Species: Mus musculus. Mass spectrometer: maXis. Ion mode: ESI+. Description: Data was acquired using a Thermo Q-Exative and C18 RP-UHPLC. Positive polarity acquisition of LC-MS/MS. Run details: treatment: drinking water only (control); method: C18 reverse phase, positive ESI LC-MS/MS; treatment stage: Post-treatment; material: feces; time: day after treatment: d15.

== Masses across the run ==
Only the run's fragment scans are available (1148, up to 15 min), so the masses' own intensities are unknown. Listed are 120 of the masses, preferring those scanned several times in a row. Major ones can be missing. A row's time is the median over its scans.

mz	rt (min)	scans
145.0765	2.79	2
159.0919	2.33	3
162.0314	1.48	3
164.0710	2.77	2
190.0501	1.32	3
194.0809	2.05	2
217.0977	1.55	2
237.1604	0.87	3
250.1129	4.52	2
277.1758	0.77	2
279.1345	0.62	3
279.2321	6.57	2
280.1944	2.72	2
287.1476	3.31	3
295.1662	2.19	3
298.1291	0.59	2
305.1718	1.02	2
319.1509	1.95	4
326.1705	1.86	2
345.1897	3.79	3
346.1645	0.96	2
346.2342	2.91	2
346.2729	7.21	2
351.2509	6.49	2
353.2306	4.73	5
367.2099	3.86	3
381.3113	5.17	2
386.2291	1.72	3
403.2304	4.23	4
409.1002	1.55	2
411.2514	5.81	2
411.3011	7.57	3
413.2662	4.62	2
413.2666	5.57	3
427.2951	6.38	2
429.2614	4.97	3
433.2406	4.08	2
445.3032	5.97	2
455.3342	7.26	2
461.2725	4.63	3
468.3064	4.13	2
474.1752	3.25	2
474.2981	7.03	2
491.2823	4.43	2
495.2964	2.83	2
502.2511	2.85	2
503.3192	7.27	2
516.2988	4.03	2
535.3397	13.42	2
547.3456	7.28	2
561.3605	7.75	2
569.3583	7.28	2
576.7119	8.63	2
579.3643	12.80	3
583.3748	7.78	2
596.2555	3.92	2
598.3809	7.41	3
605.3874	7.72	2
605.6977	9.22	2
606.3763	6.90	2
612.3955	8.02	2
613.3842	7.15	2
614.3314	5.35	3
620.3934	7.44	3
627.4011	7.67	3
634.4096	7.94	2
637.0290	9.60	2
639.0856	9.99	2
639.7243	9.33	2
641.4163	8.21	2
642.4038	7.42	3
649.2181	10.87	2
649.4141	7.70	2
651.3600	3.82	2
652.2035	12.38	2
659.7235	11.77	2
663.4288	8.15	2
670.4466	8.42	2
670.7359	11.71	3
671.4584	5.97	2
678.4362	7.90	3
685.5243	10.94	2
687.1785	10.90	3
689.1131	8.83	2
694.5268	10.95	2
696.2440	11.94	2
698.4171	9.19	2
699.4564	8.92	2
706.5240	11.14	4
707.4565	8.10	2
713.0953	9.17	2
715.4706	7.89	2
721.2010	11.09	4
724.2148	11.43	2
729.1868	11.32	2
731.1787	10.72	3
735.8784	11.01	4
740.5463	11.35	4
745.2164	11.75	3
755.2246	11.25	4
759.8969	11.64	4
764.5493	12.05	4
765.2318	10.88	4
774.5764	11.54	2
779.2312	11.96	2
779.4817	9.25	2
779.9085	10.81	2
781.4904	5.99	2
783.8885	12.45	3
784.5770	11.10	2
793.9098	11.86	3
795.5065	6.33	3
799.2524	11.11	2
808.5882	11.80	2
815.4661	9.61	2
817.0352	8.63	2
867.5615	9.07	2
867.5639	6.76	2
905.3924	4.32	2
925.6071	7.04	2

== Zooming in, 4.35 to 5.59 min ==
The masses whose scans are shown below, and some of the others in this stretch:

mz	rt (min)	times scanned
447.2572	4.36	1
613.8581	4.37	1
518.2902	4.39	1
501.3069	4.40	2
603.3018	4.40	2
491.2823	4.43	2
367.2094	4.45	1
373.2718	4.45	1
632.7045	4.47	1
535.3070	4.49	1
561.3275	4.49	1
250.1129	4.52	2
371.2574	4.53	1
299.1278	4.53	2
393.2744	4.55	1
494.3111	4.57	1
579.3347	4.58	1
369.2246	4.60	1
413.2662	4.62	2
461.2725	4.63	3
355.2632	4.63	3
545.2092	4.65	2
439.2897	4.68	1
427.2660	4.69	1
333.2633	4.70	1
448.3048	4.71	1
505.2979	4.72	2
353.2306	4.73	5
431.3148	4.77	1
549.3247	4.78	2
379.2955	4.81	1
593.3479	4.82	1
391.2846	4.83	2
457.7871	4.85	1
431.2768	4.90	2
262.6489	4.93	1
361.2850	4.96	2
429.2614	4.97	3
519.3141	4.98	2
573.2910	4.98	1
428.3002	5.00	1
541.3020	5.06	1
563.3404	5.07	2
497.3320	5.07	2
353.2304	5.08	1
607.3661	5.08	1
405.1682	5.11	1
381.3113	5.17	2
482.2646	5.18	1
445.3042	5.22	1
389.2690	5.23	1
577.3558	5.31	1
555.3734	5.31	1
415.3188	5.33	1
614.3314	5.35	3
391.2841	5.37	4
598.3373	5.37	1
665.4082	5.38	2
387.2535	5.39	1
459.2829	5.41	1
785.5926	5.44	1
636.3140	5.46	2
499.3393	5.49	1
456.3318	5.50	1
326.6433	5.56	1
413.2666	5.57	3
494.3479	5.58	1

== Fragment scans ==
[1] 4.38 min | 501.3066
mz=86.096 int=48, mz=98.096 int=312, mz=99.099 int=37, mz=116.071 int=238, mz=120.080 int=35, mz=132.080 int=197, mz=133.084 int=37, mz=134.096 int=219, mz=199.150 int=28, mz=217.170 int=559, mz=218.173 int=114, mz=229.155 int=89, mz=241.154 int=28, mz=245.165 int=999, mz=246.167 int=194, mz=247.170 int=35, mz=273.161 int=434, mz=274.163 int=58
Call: Small ions: 134.096 C9H12N+, 116.071 C5H10NO2+, 98.096 C6H12N+.

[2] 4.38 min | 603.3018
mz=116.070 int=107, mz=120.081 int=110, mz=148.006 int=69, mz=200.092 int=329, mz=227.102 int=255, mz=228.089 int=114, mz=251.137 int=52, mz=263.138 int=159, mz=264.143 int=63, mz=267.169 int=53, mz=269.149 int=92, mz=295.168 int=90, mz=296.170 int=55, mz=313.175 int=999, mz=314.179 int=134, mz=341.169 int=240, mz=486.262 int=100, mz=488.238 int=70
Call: C30H43N4O9+; most likely C30H42N4O9 as [M+H]+. No structure assigned. This scan alone may not settle the call. Estimated probability 0.86.
Peak formulas, by exact mass: 116.070: C5H10NO2+ | 120.081: C8H10N+ | 200.092: C9H14NO4+ | 227.102: C10H15N2O4+ | 251.137: C13H19N2O3+ | 263.138: C14H19N2O3+ | 267.169: C14H23N2O3+ | 269.149: C13H21N2O4+ | 295.168: C20H23O2+ | 296.170: C12H26NO7+ | 313.175: C15H25N2O5+ | 488.238: C25H34N3O7+

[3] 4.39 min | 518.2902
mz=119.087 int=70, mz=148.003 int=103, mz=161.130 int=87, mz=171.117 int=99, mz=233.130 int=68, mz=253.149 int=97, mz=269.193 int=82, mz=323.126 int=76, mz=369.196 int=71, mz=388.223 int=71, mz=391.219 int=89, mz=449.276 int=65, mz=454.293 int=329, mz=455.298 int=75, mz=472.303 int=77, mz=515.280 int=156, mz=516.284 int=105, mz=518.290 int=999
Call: Small ions: 171.117 C13H15+.

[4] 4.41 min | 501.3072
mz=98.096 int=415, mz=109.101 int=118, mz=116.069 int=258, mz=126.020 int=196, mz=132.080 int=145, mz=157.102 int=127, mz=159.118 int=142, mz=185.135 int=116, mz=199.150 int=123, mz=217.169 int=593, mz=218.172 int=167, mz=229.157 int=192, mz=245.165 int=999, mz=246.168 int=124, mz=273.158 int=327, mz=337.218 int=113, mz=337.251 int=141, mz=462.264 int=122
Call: Small ions: 159.118 C12H15+, 157.102 C12H13+, 132.080 C9H10N+, 109.101 C8H13+, 98.096 C6H12N+.

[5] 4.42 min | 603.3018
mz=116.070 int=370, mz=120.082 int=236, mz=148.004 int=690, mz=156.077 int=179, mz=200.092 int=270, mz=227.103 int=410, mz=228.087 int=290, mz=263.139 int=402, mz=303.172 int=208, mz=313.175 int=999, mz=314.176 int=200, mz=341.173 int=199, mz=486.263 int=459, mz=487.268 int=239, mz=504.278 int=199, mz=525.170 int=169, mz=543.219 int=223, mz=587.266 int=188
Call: C30H43N4O9+; most likely C30H42N4O9 as [M+H]+. No structure assigned. This scan alone may not settle the call. Estimated probability 0.85.
Peak formulas, by exact mass: 116.070: C5H10NO2+ | 120.082: C8H10N+ | 156.077: C6H10N3O2+ | 200.092: C9H14NO4+ | 227.103: C10H15N2O4+ | 228.087: C10H14NO5+ | 263.139: C14H19N2O3+ | 303.172: C17H23N2O3+ | 313.175: C15H25N2O5+ | 587.266: C29H39N4O9+

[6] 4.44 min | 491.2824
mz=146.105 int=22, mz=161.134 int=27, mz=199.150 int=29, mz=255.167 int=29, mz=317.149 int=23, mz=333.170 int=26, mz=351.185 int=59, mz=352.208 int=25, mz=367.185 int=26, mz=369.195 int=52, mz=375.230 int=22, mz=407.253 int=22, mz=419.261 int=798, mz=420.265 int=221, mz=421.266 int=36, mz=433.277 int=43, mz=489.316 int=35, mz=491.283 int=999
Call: Level 4: C26H39FN4O2S | [M+H]+.
Peak formulas, by exact mass: 351.185: C17H27N4O2S+ | 369.195: C22H26FN2O2+ | 433.277: C24H38FN4S+ | 491.283: C26H40FN4O2S+ (precursor)

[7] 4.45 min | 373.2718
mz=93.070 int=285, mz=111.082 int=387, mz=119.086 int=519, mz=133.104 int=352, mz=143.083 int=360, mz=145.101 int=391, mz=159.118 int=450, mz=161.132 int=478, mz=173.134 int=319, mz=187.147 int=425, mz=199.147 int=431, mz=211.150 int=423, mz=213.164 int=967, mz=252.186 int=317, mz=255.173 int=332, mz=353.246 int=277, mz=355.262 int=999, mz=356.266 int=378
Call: Tentative composition C24H37O3+. Estimated probability 0.80.
Peak formulas, by exact mass: 93.070: C7H9+ | 119.086: C9H11+ | 145.101: C11H13+ | 161.132: C12H17+ | 173.134: C13H17+ | 187.147: C14H19+ | 199.147: C15H19+ | 211.150: C16H19+ | 213.164: C16H21+ | 255.173: C18H23O+ | 355.262: C24H35O2+

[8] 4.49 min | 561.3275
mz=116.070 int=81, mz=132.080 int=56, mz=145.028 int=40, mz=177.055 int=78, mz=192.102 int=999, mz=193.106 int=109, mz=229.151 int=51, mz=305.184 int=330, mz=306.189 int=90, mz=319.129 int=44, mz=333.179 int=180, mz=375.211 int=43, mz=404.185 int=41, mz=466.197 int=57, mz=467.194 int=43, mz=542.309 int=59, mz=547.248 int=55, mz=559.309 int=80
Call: Tentative composition C29H45N4O7+. Estimated probability 0.53.
Structure candidates for C29H44N4O7 [M+H]+, most likely first: CC(C)CC(NC(=O)C(NC(=O)OCc1ccccc1)C(C)OC(C)(C)C)C(=O)NC(C=O)CC1CCNC1=O (0.14) | CCC(C)C(NC(=O)C(C)(CC)NC(=O)C(N)CCCCOC(=O)c1ccccc1)C(=O)N1CCCC1C(=O)O (0.04) | other (0.82)
Peak formulas, by exact mass: 116.070: C5H10NO2+ | 132.080: C9H10N+ | 145.028: C9H5O2+ | 177.055: C10H9O3+ | 192.102: C11H14NO2+ | 319.129: C16H19N2O5+ | 375.211: C17H31N2O7+

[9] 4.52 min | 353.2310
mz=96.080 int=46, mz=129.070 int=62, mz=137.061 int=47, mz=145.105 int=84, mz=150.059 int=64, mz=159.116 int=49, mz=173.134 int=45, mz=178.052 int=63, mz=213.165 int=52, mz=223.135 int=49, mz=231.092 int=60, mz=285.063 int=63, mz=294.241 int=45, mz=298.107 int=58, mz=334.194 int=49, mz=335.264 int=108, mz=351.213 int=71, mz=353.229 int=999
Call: Tentative composition C20H33O5+.

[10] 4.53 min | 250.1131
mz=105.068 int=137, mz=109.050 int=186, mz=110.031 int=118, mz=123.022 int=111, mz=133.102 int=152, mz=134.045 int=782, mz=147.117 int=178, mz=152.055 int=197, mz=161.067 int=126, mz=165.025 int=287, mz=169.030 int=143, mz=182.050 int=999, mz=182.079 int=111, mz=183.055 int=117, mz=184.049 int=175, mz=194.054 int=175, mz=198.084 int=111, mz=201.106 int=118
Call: Tentative composition C11H16N5S+. This scan alone may not settle the call. Some main peaks are unassigned, so the spectrum may be mixed.

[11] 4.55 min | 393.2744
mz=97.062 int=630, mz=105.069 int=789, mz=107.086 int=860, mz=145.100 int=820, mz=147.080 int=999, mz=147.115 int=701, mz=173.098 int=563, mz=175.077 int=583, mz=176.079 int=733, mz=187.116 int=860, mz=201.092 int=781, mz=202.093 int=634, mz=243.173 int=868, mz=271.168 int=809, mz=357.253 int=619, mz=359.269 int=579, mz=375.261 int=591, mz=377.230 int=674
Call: Tentative composition C22H37N2O4+. This scan alone may not settle the call.

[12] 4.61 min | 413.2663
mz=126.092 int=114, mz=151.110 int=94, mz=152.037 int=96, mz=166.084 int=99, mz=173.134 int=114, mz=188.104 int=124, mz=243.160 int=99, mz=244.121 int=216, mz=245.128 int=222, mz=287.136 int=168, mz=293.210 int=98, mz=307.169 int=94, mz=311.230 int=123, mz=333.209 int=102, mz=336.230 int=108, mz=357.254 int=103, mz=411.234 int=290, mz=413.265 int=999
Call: Tentative composition C24H38NaO4+. This scan alone may not settle the call.

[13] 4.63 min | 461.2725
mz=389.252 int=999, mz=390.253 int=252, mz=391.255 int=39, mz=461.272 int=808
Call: C21H42NaO9+; most likely C21H42O9 as [M+Na]+. No structure assigned. Estimated probability 0.78.
Structure candidates for C21H42O9 [M+Na]+, most likely first: CC(O)COC(C)COC(C)COC(C)COC(C)COC(C)COCCC(=O)O (0.24) | CC(O)COC(C)COC(C)COC(C)COC(C)COC(C)COC(C)C(=O)O (in silico) (0.11) | other (0.65)

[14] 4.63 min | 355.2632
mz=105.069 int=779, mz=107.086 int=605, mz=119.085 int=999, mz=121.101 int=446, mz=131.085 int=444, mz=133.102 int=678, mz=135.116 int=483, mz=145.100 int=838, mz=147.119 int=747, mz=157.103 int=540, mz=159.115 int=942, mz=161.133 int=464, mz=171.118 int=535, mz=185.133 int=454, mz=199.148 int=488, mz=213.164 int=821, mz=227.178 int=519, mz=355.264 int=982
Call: C24H35O2+; most likely C24H38O4 as [M+H-2H2O]+. No structure assigned. Estimated probability 0.82. Likely class: Steroids and steroid derivatives.
Structure candidates for C24H38O4 [M+H-2H2O]+, most likely first: CC(CCC(=O)O)C1CCC2C3C(O)CC4CCC=CC4(C)C3CC(O)C12C (0.13) | Apocholic acid, CC(CCC(=O)O)C1CCC2=C3CCC4CC(O)CCC4(C)C3CC(O)C21C (0.09) | 7alpha-hydroxy-3-oxo-5beta-cholan-24-oate, CC(CCC(=O)O)C1CCC2C3C(O)CC4CC(=O)CCC4(C)C3CCC12C (0.04) | other (0.74)
Peak formulas, by exact mass: 105.069: C8H9+ | 107.086: C8H11+ | 119.085: C9H11+ | 121.101: C9H13+ | 131.085: C10H11+ | 133.102: C10H13+ | 135.116: C10H15+ | 145.100: C11H13+ | 161.133: C12H17+ | 171.118: C13H15+ | 185.133: C14H17+ | 199.148: C15H19+ | 213.164: C16H21+ | 227.178: C17H23+ | 355.264: C24H35O2+ (precursor)

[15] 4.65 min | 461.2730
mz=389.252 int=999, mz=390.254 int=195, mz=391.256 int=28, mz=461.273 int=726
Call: C21H42NaO9+; most likely C21H42O9 as [M+Na]+. No structure assigned. Estimated probability 0.78.
Structure candidates for C21H42O9 [M+Na]+, most likely first: CC(O)COC(C)COC(C)COC(C)COC(C)COC(C)COCCC(=O)O (0.24) | CC(O)COC(C)COC(C)COC(C)COC(C)COC(C)COC(C)C(=O)O (in silico) (0.11) | other (0.65)

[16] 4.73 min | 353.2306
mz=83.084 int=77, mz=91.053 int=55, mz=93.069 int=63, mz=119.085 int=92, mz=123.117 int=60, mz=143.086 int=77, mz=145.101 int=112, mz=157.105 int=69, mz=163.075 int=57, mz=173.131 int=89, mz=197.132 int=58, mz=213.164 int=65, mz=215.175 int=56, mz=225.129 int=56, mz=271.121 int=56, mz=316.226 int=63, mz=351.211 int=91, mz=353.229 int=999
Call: Tentative composition C20H33O5+. This scan alone may not settle the call.

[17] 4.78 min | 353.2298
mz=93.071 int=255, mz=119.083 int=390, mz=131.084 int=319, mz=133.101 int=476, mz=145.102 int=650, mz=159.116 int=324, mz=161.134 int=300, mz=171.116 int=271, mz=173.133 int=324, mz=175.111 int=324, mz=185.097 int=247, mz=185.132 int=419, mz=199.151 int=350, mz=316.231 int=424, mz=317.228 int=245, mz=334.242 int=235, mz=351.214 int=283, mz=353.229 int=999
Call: Tentative composition C20H33O5+. This scan alone may not settle the call.

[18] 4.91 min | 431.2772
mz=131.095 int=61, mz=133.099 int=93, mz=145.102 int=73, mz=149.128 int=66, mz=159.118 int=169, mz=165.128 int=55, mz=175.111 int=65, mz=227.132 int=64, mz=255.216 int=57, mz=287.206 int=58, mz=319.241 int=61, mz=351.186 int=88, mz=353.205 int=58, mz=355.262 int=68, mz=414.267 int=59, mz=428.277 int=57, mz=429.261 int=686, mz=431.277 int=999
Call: Tentative composition C24H40NaO5+.

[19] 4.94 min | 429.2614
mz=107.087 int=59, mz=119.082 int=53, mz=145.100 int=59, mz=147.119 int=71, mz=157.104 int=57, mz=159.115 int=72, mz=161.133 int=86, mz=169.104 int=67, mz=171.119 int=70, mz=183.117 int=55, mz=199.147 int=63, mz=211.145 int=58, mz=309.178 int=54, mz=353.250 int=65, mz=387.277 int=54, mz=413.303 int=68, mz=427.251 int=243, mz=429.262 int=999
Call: Small ions: 161.133 C12H17+, 107.087 C8H11+.

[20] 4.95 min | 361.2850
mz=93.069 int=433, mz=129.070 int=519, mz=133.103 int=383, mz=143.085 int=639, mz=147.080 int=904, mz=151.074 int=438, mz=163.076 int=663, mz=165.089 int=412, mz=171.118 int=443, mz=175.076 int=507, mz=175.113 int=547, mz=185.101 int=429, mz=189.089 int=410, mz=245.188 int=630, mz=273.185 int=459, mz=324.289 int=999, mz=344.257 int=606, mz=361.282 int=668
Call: The ion is C22H37N2O2+. This scan alone may not settle the call. Estimated probability 0.93.
Peak formulas, by exact mass: 93.069: C7H9+ | 129.070: C10H9+ | 143.085: C11H11+ | 147.080: C10H11O+ | 151.074: C9H11O2+ | 163.076: C10H11O2+ | 171.118: C13H15+ | 175.076: C11H11O2+ | 245.188: C17H25O+ | 273.185: C18H25O2+ | 344.257: C22H34NO2+ | 361.282: C22H37N2O2+ (precursor)

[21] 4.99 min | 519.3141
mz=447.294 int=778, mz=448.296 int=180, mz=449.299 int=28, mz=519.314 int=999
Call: C24H48NaO10+; most likely C24H48O10 as [M+Na]+. No structure assigned. Estimated probability 0.85. Likely class: Carboxylic acids and derivatives.
Structure candidates for C24H48O10 [M+Na]+, most likely first: CC(O)COC(C)COC(C)COC(C)COC(C)COC(C)COC(C)COCCC(=O)O (0.22) | CC(O)COC(C)COC(C)COC(C)COC(C)COC(C)COC(C)COC(C)C(=O)O (in silico) (0.04) | CCCCCCCOCCOCCOCCOCCOCCOCCOCCOCCC(=O)O (0.03) | CC(CO)OCC(C)OCC(C)OCC(C)OCC(C)OCC(C)OCC(C)OCCC(=O)O (in silico) (0.03) | other (0.68)

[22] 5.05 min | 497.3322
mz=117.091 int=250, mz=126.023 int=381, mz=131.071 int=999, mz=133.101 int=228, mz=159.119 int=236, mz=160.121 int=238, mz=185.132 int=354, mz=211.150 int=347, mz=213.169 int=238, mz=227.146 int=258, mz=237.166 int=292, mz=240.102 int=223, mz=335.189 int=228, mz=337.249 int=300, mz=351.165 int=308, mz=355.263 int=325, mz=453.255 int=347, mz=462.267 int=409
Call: Tentative composition C24H49O10+. Another ion of the same compound would help confirm this.

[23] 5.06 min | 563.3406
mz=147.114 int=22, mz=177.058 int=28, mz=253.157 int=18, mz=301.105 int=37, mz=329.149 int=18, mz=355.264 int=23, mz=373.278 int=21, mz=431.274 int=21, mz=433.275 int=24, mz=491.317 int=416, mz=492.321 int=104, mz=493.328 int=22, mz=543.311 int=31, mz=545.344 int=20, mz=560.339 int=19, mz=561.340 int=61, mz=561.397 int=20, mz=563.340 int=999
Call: Tentative composition C27H48N4NaO7+. This scan alone may not settle the call. Estimated probability 0.78.
Peak formulas, by exact mass: 329.149: C16H22N2NaO4+ | 355.264: C24H35O2+ | 491.317: C24H44N4NaO5+ | 563.340: C27H48N4NaO7+ (precursor)

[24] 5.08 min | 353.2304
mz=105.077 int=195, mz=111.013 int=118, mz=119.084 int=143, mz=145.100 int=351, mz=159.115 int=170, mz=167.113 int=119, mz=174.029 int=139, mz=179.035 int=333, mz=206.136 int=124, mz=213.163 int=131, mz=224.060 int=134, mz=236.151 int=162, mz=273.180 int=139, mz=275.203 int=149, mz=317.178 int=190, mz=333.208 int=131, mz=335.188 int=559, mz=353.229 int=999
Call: No annotation.

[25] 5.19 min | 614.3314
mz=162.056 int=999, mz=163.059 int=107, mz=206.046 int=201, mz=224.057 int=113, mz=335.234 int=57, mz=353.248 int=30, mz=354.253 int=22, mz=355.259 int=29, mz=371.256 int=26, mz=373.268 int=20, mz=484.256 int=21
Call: Candidate ion formulas, none certain: C27H53NO12P+ 0.22.

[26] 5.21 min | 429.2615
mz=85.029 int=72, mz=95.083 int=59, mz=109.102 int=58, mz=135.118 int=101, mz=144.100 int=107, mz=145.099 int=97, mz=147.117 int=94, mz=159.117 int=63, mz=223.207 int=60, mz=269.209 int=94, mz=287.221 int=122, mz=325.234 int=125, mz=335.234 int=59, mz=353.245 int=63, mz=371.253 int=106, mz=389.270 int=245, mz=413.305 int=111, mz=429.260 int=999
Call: Tentative composition C24H38NaO5+. Estimated probability 0.74.
Peak formulas, by exact mass: 85.029: C4H5O2+ | 109.102: C8H13+ | 135.118: C10H15+ | 147.117: C11H15+ | 159.117: C12H15+ | 223.207: C15H27O+ | 287.221: C16H31O4+ | 325.234: C17H34NaO4+ | 371.253: C22H36NaO3+ | 389.270: C24H37O4+ | 429.260: C24H38NaO5+ (precursor)

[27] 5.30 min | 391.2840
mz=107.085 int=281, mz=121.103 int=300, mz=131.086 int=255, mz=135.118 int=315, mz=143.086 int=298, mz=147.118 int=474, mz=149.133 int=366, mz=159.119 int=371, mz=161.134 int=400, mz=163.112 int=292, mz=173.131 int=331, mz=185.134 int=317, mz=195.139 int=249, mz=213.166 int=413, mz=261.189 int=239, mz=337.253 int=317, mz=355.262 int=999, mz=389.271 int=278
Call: C24H39O4+; most likely C24H38O4 as [M+H]+. No structure assigned. Estimated probability 0.78. Likely class: Steroids and steroid derivatives.
Structure candidates, most likely first: CC(CCC(=O)O)C1CCC2C3CC(=O)C4CC(O)CCC4(C)C3CCC12C as [M+H]+ (0.16) | 3beta,7beta-Dihydroxychol-5-en-24-oic Acid, CC(CCC(=O)O)C1CCC2C3C(O)C=C4CC(O)CCC4(C)C3CCC12C as [M+H]+ (0.06) | Muricholic acid, CC(CCC(=O)O)C1CCC2C3C(O)C(O)C4CC(O)CCC4(C)C3CCC12C as [M+H-H2O]+ (0.04) | 12alpha-hydroxy-3-oxo-5beta-cholan-24-oate, CC(CCC(=O)O)C1CCC2C3CCC4CC(=O)CCC4(C)C3CC(O)C12C as [M+H]+ (0.04) | other (0.70)
Peak formulas, by exact mass: 107.085: C8H11+ | 131.086: C10H11+ | 135.118: C10H15+ | 143.086: C11H11+ | 147.118: C11H15+ | 149.133: C11H17+ | 163.112: C11H15O+ | 195.139: C12H19O2+ | 337.253: C24H33O+ | 355.262: C24H35O2+

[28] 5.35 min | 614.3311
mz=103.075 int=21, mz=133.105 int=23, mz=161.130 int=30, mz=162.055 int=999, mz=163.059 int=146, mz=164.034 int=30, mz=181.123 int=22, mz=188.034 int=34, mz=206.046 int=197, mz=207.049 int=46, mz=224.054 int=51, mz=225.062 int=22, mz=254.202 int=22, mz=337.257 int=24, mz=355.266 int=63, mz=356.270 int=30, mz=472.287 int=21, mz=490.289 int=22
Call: Candidate ion formulas, none certain: C32H49NNaO9+ 0.11.

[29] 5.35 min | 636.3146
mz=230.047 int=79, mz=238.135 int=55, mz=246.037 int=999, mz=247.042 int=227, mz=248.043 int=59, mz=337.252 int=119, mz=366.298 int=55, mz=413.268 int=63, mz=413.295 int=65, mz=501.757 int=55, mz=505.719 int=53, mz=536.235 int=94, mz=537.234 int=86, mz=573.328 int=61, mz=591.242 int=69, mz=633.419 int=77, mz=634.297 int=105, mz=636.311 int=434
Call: Candidate ion formulas, none certain: C29H51NO12P+ 0.14.

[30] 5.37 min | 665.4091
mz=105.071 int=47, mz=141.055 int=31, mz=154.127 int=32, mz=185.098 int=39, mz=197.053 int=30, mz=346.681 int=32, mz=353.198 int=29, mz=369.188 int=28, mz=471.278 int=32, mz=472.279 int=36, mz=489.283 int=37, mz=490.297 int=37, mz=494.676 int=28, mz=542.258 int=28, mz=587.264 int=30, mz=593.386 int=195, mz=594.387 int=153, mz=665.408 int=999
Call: Small ions: 105.071 C8H9+.

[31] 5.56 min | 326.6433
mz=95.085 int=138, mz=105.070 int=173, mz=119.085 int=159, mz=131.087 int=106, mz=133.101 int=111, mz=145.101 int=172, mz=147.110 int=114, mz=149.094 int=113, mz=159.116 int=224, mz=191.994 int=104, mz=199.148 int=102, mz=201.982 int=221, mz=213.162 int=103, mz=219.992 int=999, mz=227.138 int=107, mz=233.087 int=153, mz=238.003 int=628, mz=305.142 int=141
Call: Small ions: 105.070 C8H9+, 95.085 C7H11+.

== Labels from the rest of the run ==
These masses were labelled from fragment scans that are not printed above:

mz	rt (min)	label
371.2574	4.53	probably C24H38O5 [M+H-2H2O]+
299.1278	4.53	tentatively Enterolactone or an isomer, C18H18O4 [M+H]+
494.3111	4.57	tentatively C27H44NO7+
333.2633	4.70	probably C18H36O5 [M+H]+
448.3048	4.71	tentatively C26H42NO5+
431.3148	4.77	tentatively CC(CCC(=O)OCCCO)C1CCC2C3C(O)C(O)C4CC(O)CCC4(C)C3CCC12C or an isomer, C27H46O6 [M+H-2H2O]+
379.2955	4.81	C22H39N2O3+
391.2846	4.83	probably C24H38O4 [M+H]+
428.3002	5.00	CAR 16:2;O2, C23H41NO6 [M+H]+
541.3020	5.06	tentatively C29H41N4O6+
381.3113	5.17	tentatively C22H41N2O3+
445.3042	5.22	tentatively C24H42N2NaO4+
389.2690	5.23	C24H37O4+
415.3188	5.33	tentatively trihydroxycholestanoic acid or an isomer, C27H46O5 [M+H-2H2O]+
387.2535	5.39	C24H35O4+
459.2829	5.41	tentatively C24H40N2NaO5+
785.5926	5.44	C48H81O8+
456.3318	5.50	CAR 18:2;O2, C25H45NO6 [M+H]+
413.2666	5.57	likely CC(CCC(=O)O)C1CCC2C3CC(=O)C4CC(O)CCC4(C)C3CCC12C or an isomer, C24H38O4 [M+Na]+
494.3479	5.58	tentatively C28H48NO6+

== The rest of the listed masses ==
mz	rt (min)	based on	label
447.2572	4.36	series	probably an ethoxylated polymer, in a series with steps of C2H4O
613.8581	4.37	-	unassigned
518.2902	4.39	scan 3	unassigned
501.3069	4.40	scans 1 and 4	unassigned
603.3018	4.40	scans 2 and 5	probably C30H42N4O9 [M+H]+
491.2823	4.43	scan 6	probably C26H39FN4O2S [M+H]+
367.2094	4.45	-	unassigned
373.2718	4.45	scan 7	tentatively C24H37O3+
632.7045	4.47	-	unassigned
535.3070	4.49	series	probably an ethoxylated polymer, in a series with steps of C2H4O
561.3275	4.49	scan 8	tentatively C29H45N4O7+
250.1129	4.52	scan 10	tentatively C11H16N5S+ (the spectrum may be mixed)
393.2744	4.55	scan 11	tentatively C22H37N2O4+
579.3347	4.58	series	probably an ethoxylated polymer, in a series with steps of C2H4O
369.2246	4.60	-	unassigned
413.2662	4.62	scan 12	tentatively C24H38NaO4+
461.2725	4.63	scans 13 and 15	probably C21H42O9 [M+Na]+
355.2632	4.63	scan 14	probably C24H38O4 [M+H-2H2O]+
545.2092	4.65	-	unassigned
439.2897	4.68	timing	probably [M+H]+ of the molecule that gives 461.2725 (C21H42O9)
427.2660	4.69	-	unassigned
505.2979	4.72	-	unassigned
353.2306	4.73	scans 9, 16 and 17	tentatively C20H33O5+
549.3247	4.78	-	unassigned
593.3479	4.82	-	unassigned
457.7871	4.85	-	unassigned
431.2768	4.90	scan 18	tentatively C24H40NaO5+
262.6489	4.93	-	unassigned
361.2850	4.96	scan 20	probably C22H37N2O2+
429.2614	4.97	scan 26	tentatively C24H38NaO5+
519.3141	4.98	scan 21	probably C24H48O10 [M+Na]+
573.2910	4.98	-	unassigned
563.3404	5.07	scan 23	tentatively C27H48N4NaO7+
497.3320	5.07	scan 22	tentatively C24H49O10+
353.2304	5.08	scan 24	unassigned
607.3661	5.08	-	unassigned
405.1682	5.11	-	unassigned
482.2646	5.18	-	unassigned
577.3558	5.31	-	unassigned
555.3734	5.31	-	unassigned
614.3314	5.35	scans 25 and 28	unassigned
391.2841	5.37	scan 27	probably C24H38O4 [M+H]+
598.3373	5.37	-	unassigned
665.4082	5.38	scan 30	unassigned
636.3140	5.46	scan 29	unassigned
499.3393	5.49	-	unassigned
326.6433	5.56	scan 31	unassigned

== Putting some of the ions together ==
- At 4.63 min, 2 masses probably come from one molecule, C21H42O9: 461.2725 [M+Na]+ and 439.2897 [M+H]+.